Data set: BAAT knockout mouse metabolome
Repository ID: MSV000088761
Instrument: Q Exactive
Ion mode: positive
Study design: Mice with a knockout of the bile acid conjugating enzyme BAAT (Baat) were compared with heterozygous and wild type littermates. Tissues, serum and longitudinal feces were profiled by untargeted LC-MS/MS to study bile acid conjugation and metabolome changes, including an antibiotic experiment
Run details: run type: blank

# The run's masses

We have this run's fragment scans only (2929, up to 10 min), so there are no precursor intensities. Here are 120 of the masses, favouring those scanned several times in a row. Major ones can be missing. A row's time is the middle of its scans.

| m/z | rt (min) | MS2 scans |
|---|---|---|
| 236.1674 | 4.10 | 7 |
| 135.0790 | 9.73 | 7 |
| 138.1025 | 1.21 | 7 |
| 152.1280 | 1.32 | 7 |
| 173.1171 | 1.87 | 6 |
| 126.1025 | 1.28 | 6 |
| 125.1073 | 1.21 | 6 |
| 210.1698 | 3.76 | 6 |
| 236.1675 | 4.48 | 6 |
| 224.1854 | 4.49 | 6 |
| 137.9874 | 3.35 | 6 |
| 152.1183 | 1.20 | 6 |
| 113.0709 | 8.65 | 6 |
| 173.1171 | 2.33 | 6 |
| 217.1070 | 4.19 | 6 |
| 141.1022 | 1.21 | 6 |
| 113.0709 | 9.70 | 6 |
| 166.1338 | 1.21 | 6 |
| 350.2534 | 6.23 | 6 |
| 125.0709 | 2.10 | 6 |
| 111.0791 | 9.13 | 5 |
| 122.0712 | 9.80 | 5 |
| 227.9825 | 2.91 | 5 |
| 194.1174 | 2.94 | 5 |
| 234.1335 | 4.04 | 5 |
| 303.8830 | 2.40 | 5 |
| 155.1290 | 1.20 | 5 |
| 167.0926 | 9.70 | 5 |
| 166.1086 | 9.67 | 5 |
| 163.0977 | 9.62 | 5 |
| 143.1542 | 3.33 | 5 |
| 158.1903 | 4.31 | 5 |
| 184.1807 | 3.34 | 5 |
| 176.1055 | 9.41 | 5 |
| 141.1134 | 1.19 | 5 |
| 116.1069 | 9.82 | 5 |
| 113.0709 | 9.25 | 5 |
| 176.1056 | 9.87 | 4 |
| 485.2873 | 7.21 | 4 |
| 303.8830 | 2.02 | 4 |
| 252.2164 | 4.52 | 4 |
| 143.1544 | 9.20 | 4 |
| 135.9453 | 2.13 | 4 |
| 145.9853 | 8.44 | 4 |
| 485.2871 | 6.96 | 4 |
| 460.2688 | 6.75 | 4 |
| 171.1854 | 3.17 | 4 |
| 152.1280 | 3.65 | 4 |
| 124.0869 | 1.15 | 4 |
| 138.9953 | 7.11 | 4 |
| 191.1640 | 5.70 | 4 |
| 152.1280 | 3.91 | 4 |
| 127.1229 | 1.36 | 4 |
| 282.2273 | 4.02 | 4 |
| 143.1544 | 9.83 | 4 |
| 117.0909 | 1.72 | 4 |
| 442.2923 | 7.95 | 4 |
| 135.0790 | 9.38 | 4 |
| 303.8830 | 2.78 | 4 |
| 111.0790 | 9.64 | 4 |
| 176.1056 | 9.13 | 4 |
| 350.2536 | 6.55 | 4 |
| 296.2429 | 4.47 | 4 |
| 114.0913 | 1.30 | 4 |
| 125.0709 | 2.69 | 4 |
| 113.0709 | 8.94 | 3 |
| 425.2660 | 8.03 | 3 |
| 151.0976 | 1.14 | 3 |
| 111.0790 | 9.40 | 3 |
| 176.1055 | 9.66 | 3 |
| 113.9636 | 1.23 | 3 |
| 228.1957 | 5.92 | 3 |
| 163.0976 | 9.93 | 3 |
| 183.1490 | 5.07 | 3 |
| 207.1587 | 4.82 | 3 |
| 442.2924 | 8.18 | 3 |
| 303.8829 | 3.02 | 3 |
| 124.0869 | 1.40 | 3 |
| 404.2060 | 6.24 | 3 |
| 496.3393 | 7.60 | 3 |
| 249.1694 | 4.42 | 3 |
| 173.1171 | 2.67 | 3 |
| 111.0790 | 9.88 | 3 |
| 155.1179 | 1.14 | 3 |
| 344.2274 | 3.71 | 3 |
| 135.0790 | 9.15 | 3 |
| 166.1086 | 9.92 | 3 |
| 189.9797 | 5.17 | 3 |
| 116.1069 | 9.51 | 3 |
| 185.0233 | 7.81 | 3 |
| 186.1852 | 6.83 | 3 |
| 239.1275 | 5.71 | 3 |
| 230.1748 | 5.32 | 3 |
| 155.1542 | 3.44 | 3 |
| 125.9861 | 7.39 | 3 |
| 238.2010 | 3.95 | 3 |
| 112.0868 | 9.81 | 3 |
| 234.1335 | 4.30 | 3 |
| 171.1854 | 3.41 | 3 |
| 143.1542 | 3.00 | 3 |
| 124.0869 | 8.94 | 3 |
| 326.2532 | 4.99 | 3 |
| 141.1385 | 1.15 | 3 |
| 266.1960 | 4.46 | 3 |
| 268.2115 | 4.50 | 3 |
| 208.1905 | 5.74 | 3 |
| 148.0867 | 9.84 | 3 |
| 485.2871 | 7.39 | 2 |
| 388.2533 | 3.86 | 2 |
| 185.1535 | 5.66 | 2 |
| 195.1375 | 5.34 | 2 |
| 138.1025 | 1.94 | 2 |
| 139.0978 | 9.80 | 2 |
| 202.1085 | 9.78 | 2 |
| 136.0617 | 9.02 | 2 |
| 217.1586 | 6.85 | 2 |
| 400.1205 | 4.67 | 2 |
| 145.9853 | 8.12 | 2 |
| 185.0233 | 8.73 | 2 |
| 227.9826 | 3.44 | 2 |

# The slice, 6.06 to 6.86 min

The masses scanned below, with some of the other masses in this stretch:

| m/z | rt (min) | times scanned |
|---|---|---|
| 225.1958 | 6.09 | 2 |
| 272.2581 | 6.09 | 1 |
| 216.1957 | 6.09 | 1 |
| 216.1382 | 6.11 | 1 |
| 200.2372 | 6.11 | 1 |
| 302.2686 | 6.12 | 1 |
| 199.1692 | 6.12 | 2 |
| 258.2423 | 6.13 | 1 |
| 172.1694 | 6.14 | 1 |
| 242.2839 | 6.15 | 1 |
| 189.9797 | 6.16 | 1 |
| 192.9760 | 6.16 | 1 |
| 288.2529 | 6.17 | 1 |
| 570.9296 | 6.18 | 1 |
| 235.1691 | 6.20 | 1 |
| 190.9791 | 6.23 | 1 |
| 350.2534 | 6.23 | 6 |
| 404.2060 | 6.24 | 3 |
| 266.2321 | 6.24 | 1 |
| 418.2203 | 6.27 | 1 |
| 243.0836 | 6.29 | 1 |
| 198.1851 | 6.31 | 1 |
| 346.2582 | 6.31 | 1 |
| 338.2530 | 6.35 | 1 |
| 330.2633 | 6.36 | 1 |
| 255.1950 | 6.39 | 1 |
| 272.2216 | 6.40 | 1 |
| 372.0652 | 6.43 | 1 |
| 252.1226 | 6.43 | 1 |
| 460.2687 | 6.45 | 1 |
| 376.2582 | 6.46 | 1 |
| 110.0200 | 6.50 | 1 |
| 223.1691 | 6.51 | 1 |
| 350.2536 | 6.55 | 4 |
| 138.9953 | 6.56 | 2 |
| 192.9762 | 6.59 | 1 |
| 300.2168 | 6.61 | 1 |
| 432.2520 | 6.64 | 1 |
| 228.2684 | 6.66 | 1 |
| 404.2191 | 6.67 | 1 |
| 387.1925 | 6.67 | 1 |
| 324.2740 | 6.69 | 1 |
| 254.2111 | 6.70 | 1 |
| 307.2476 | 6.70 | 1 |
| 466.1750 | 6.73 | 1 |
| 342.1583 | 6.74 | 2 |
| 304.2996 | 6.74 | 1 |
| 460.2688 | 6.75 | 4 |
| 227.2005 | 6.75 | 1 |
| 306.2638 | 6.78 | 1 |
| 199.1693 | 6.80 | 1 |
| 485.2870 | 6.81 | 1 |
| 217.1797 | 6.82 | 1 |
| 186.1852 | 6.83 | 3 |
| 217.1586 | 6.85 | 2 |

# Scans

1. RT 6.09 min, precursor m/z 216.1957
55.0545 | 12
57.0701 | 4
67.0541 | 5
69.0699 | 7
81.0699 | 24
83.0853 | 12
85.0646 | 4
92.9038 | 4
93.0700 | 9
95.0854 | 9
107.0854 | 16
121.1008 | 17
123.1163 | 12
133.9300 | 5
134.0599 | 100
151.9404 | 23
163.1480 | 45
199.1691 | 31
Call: Likely formula C12H22O2 ([M+NH4]+, ion C12H26NO2+).
Possible structures for C12H22O2 [M+NH4]+ (probability): 5-propan-2-ylnonane-2,8-dione, CC(=O)CCC(CCC(C)=O)C(C)C 8% | dodecane-2,11-dione, CC(=O)CCCCCCCCC(C)=O 4% | other 88%
Annotated peaks: 55.0545 C4H7+ | 57.0701 C4H9+ | 67.0541 C5H7+ | 69.0699 C5H9+ | 81.0699 C6H9+ | 83.0853 C6H11+ | 85.0646 C5H9O+ | 93.0700 C7H9+ | 95.0854 C7H11+ | 107.0854 C8H11+ | 121.1008 C9H13+ | 123.1163 C9H15+ | 163.1480 C12H19+ (loss of 2 H2O + NH3) | 199.1691 C12H23O2+ (loss of NH3)

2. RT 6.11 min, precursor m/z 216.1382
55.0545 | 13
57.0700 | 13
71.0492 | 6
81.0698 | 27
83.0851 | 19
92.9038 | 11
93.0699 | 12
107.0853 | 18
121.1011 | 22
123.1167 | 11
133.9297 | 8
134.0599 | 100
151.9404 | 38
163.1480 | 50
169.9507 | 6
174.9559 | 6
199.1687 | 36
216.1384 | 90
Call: Likely formula C14H17NO ([M+H]+, ion C14H18NO+).
Possible structures for C14H17NO [M+H]+ (probability): 2-cyclohexyl-3H-isoindol-1-one, O=C1c2ccccc2CN1C1CCCCC1 49% | other 51%
Annotated peaks: 55.0545 C4H7+ | 57.0700 C4H9+ | 71.0492 C4H7O+ | 81.0698 C6H9+ | 83.0851 C6H11+ | 93.0699 C7H9+ | 107.0853 C8H11+ | 121.1011 C9H13+ (loss of C5H5NO) | 123.1167 C9H15+ (loss of C5H3NO) | 134.0599 C8H8NO+ (loss of C6H10) | 216.1384 C14H18NO+ (precursor)

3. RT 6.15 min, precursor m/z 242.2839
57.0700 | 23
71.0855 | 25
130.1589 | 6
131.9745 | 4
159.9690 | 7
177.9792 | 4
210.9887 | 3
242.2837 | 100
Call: Composition C16H36N+; not identified further.
Annotated peaks: 57.0700 C4H9+ | 71.0855 C5H11+ | 130.1589 C8H20N+ | 242.2837 C16H36N+ (precursor)

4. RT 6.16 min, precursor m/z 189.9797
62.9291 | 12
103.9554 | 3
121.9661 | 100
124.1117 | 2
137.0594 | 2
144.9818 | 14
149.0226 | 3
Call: Likely inorganic or metal-containing ion.

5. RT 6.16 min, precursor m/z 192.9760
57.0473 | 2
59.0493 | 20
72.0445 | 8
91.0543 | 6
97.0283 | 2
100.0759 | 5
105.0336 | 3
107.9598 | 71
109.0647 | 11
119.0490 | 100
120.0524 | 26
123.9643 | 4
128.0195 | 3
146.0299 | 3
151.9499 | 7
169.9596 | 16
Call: No annotation.

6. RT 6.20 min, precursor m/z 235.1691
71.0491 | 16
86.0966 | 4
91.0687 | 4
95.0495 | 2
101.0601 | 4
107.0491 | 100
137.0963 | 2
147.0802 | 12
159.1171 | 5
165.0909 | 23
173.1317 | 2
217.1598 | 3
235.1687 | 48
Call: Composition C15H23O2+; not identified further.
Annotated peaks: 71.0491 C4H7O+ | 101.0601 C5H9O2+ | 107.0491 C7H7O+ | 147.0802 C10H11O+ (loss of C5H12O) | 159.1171 C12H15+ (loss of C3H8O2) | 165.0909 C10H13O2+ (loss of C5H10) | 235.1687 C15H23O2+ (precursor)

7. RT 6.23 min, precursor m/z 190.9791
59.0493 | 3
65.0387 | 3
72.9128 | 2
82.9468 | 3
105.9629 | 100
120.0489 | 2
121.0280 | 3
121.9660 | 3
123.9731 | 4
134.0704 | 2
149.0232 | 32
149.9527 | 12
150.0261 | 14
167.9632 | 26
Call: Likely inorganic or metal-containing ion.

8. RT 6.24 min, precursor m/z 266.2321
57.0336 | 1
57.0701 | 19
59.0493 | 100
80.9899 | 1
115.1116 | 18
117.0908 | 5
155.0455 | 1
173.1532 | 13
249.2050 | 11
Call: [M+NH4]+ of C13H28O4; a weak lead is Tri(propylene glycol) butyl ether, CCCCOCC(C)OCC(C)OCC(C)O or something close to it. Class: Organooxygen compounds.
Possible structures for C13H28O4 [M+NH4]+ (probability): Tri(propylene glycol) butyl ether, CCCCOCC(C)OCC(C)OCC(C)O 19% | 3-[3-(3-butoxypropoxy)propoxy]propan-1-ol, CCCCOCCCOCCCOCCCO 14% | other 67%
Annotated peaks: 57.0701 C4H9+ | 59.0493 C3H7O+ | 115.1116 C7H15O+ | 117.0908 C6H13O2+ | 173.1532 C10H21O2+ | 249.2050 C13H29O4+ (loss of NH3)

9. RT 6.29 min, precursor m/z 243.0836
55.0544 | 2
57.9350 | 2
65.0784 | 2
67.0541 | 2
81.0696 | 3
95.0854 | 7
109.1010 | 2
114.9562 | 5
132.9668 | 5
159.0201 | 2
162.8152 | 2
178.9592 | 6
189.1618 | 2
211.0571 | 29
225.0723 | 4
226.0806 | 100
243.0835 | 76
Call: Likely formula C15H14OS ([M+H]+, ion C15H15OS+).
Possible structures for C15H14OS [M+H]+ (probability): 9,9-dimethylthioxanthene 10-oxide, CC1(C)c2ccccc2S(=O)c2ccccc21 10% | 2,7-dimethyl-9H-thioxanthene 10-oxide, Cc1ccc2c(c1)Cc1cc(C)ccc1S2=O 7% | 2-ethyl-8-methyldibenzothiophene 5-oxide, CCc1ccc2c(c1)-c1cc(C)ccc1S2=O 4% | 1,2-dimethyl-9H-thioxanthene 10-oxide, Cc1ccc2c(c1C)Cc1ccccc1S2=O 4% | other 75%
Annotated peaks: 95.0854 C7H11+ | 211.0571 C14H11S+ (loss of CH4O) | 225.0723 C15H13S+ (loss of H2O) | 226.0806 C15H14S+• | 243.0835 C15H15OS+ (precursor)

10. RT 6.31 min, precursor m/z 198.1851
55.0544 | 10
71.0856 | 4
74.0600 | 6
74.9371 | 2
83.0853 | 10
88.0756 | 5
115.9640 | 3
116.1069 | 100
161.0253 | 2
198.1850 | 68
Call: Likely formula C12H23NO ([M+H]+, ion C12H24NO+).
Possible structures for C12H23NO [M+H]+ (probability): N-cyclohexylhexanamide, CCCCCC(=O)NC1CCCCC1 45% | other 55%
Annotated peaks: 55.0544 C4H7+ | 71.0856 C5H11+ | 74.0600 C3H8NO+ | 83.0853 C6H11+ | 88.0756 C4H10NO+ | 116.1069 C6H14NO+ (loss of C6H10) | 198.1850 C12H24NO+ (precursor)

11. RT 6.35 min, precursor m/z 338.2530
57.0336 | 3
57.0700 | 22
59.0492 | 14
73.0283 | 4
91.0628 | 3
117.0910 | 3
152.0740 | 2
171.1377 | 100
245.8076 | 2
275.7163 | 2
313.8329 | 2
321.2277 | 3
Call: Likely formula C16H32O6 ([M+NH4]+, ion C16H36NO6+).
Possible structures for C16H32O6 [M+NH4]+ (probability): 2-[2-[2-(2-hydroxyethoxy)ethoxy]ethoxy]ethyl octanoate, CCCCCCCC(=O)OCCOCCOCCOCCO 7% | CCCCC(CC)C(=O)OCCOCCOCCOCCO 7% | CCCC(CCC)C(=O)OCCOCCOCCOCCO (in silico) 3% | other 83%
Annotated peaks: 57.0700 C4H9+ | 59.0492 C3H7O+ | 171.1377 C10H19O2+

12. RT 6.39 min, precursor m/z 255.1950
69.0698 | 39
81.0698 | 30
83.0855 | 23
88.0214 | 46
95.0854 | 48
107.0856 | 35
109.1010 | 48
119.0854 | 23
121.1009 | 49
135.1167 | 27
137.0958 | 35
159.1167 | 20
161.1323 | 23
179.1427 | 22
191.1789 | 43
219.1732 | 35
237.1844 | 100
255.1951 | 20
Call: Composition C15H27O3+; not identified further.
Annotated peaks: 69.0698 C5H9+ | 81.0698 C6H9+ | 83.0855 C6H11+ | 95.0854 C7H11+ | 107.0856 C8H11+ | 109.1010 C8H13+ | 119.0854 C9H11+ | 121.1009 C9H13+ | 135.1167 C10H15+ | 137.0958 C9H13O+ | 159.1167 C12H15+ | 161.1323 C12H17+ | 179.1427 C12H19O+ (loss of C3H8O2) | 191.1789 C14H23+ (loss of CH2O2 + H2O) | 219.1732 C15H23O+ (loss of 2 H2O) | 237.1844 C15H25O2+ (loss of H2O) | 255.1951 C15H27O3+ (precursor)

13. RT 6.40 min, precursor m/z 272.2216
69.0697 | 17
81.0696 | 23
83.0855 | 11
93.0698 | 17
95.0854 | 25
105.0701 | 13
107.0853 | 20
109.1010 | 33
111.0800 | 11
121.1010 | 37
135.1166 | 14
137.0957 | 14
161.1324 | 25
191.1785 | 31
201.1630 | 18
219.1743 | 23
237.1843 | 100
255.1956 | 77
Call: Likely formula C15H26O3 ([M+NH4]+, ion C15H30NO3+).
Annotated peaks: 69.0697 C5H9+ | 81.0696 C6H9+ | 83.0855 C6H11+ | 93.0698 C7H9+ | 95.0854 C7H11+ | 105.0701 C8H9+ | 107.0853 C8H11+ | 109.1010 C8H13+ | 111.0800 C7H11O+ | 121.1010 C9H13+ | 135.1166 C10H15+ | 137.0957 C9H13O+ | 161.1324 C12H17+ | 191.1785 C14H23+ | 201.1630 C15H21+ | 219.1743 C15H23O+ (loss of 2 H2O + NH3) | 237.1843 C15H25O2+ (loss of H2O + NH3) | 255.1956 C15H27O3+ (loss of NH3)

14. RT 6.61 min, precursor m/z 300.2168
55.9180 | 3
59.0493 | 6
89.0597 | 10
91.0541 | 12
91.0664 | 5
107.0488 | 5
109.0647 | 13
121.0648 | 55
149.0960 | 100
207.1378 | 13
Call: Likely formula C16H26O4 ([M+NH4]+, ion C16H30NO4+).
Annotated peaks: 59.0493 C3H7O+ | 91.0541 C7H7+ | 107.0488 C7H7O+ | 109.0647 C7H9O+ | 121.0648 C8H9O+ | 149.0960 C10H13O+ | 207.1378 C13H19O2+

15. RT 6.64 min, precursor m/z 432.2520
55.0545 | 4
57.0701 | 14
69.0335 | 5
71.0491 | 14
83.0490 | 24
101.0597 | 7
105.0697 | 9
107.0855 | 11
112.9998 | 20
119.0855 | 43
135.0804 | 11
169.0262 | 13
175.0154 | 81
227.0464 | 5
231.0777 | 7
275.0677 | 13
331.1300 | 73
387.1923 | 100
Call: Small ions: 135.0804 C9H11O+, 119.0855 C9H11+, 107.0855 C8H11+, 105.0697 C8H9+, 101.0597 C5H9O2+, 83.0490 C5H7O+, 71.0491 C4H7O+, 57.0701 C4H9+.

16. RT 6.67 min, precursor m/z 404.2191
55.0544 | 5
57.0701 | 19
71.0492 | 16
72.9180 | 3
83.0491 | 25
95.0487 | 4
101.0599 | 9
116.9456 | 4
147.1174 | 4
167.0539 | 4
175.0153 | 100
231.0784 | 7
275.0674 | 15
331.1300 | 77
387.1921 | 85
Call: Likely metal adduct ion.

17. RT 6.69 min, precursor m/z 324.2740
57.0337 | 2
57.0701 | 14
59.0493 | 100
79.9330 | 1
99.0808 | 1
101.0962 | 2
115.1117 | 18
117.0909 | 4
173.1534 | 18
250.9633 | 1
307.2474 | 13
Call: Likely formula C16H34O5 ([M+NH4]+, ion C16H38NO5+).
Annotated peaks: 57.0701 C4H9+ | 59.0493 C3H7O+ | 115.1117 C7H15O+ | 117.0909 C6H13O2+ | 173.1534 C10H21O2+ | 307.2474 C16H35O5+ (loss of NH3)

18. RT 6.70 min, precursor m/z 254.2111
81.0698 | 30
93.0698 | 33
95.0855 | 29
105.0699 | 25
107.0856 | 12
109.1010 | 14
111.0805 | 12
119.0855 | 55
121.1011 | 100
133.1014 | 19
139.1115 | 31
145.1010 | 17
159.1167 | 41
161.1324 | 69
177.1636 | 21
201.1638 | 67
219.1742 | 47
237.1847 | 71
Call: Composition C15H28NO2+; not identified further.
Annotated peaks: 81.0698 C6H9+ | 93.0698 C7H9+ | 95.0855 C7H11+ | 105.0699 C8H9+ | 107.0856 C8H11+ | 109.1010 C8H13+ | 111.0805 C7H11O+ | 119.0855 C9H11+ | 121.1011 C9H13+ | 133.1014 C10H13+ | 139.1115 C9H15O+ | 159.1167 C12H15+ | 161.1324 C12H17+ | 177.1636 C13H21+ (loss of C2H7NO2) | 201.1638 C15H21+ (loss of 2 H2O + NH3) | 219.1742 C15H23O+ (loss of H2O + NH3) | 237.1847 C15H25O2+ (loss of NH3)

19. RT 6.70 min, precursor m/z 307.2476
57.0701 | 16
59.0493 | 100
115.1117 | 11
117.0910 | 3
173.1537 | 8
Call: Elutes with scan 17, and together they fit one molecule, C16H34O5, as [M+NH4]+ there and [M+H]+ here. So this ion is probably C16H35O5+.
Annotated peaks: 57.0701 C4H9+ | 59.0493 C3H7O+ | 115.1117 C7H15O+ | 173.1537 C10H21O2+

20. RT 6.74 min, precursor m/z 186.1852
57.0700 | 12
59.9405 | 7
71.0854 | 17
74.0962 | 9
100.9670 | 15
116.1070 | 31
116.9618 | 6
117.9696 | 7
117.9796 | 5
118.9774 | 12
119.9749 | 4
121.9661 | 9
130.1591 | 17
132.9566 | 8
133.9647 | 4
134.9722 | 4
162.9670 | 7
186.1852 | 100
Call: Likely formula C11H23NO ([M+H]+, ion C11H24NO+).

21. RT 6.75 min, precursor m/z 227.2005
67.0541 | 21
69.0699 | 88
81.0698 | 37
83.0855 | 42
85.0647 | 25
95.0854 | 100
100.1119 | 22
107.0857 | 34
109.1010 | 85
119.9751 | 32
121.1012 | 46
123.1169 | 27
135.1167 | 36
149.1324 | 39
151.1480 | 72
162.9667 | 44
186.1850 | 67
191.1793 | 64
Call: Likely formula C14H26O2 ([M+H]+, ion C14H27O2+).
Annotated peaks: 67.0541 C5H7+ | 69.0699 C5H9+ | 81.0698 C6H9+ | 83.0855 C6H11+ | 85.0647 C5H9O+ | 95.0854 C7H11+ | 107.0857 C8H11+ | 109.1010 C8H13+ | 121.1012 C9H13+ | 123.1169 C9H15+ | 149.1324 C11H17+ | 151.1480 C11H19+ (loss of C3H8O2) | 191.1793 C14H23+ (loss of 2 H2O)

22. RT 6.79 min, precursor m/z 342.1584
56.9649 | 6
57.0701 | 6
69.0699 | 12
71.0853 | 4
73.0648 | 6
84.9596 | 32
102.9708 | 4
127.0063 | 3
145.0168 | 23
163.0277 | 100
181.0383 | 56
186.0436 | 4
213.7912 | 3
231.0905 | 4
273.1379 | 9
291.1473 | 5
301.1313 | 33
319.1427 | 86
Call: Likely metal adduct ion.

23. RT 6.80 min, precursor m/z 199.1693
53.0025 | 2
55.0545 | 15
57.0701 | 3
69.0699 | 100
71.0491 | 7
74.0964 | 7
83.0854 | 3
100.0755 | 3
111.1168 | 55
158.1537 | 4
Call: Composition C12H23O2+; not identified further.
Annotated peaks: 55.0545 C4H7+ | 69.0699 C5H9+ | 71.0491 C4H7O+ | 111.1168 C8H15+ (loss of C4H8O2)

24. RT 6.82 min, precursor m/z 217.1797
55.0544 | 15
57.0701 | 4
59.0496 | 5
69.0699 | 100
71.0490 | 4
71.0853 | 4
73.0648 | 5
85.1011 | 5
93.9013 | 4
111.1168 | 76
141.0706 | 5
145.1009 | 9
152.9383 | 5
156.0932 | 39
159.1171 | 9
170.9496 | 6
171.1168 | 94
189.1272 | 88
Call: Likely formula C12H24O3 ([M+H]+, ion C12H25O3+).

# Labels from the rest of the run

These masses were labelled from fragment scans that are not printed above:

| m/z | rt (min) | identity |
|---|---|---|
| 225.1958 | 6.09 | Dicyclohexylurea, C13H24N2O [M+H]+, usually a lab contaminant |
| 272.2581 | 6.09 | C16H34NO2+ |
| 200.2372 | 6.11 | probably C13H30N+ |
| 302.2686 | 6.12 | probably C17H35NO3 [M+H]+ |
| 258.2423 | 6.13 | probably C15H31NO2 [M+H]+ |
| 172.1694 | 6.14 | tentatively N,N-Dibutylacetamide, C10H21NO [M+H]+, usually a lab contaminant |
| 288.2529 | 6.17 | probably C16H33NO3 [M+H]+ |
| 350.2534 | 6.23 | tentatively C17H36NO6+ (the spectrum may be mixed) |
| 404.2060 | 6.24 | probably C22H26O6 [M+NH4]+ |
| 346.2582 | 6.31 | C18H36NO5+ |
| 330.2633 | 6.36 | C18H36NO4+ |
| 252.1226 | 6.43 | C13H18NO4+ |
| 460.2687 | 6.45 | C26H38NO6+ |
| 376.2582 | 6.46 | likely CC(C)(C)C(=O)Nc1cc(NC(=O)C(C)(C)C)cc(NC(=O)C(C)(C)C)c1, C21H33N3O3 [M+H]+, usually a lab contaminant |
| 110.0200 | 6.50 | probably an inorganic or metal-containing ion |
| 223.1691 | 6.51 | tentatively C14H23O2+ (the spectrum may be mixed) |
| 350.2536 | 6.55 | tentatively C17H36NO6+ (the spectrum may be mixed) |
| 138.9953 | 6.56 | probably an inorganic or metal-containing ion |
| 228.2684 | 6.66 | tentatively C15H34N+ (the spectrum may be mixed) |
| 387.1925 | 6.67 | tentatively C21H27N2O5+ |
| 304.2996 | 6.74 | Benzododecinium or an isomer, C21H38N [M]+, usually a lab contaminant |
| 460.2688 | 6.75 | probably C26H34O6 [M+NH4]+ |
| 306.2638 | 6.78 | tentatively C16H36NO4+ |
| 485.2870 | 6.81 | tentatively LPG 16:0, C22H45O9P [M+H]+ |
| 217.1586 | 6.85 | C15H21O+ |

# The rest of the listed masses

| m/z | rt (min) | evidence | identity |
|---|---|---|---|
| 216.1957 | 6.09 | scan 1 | probably C12H22O2 [M+NH4]+ |
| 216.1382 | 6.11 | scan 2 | probably C14H17NO [M+H]+ |
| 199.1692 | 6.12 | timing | probably [M+H]+ of the molecule that gives 216.1957 (C12H22O2) |
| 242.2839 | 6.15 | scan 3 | C16H36N+ |
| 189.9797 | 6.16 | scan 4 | probably an inorganic or metal-containing ion |
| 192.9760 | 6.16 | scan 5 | unlabelled |
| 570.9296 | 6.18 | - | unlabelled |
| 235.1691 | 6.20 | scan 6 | C15H23O2+ |
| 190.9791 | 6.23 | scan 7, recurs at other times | probably an inorganic or metal-containing ion (perhaps background, or a peak's tail) |
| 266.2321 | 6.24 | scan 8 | tentatively Tri(propylene glycol) butyl ether or an isomer, C13H28O4 [M+NH4]+, usually a lab contaminant |
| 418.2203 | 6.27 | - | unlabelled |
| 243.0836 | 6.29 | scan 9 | probably C15H14OS [M+H]+ |
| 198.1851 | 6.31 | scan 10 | probably C12H23NO [M+H]+ |
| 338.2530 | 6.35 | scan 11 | probably C16H32O6 [M+NH4]+ |
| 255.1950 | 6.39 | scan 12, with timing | probably [M+H]+ of the molecule that gives 272.2216 (C15H26O3) |
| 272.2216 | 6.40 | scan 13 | probably C15H26O3 [M+NH4]+ |
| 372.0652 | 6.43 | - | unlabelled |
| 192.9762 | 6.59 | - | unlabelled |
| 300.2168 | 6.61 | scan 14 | probably C16H26O4 [M+NH4]+ |
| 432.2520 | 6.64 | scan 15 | unlabelled |
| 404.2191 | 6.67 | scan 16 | probably a metal adduct ion |
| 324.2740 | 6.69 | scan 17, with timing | probably [M+NH4]+ of the molecule that gives 307.2476 (C16H34O5) |
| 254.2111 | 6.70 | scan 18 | C15H28NO2+ |
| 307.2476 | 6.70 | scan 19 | probably C16H34O5 [M+H]+ |
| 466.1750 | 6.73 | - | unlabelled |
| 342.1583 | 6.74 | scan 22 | probably a metal adduct ion |
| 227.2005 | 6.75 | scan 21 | probably C14H26O2 [M+H]+ |
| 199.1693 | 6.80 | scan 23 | C12H23O2+ |
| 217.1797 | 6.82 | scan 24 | probably C12H24O3 [M+H]+ |
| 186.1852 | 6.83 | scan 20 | probably C11H23NO [M+H]+ |

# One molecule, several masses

- At 6.09 min, 2 masses probably come from one molecule, C12H22O2: 216.1957 [M+NH4]+ and 199.1692 [M+H]+.
- At 6.40 min, 2 masses probably come from one molecule, C15H26O3: 272.2216 [M+NH4]+ and 255.1950 [M+H]+.
- At 6.70 min, 2 masses probably come from one molecule, C16H34O5: 307.2476 [M+H]+ and 324.2740 [M+NH4]+.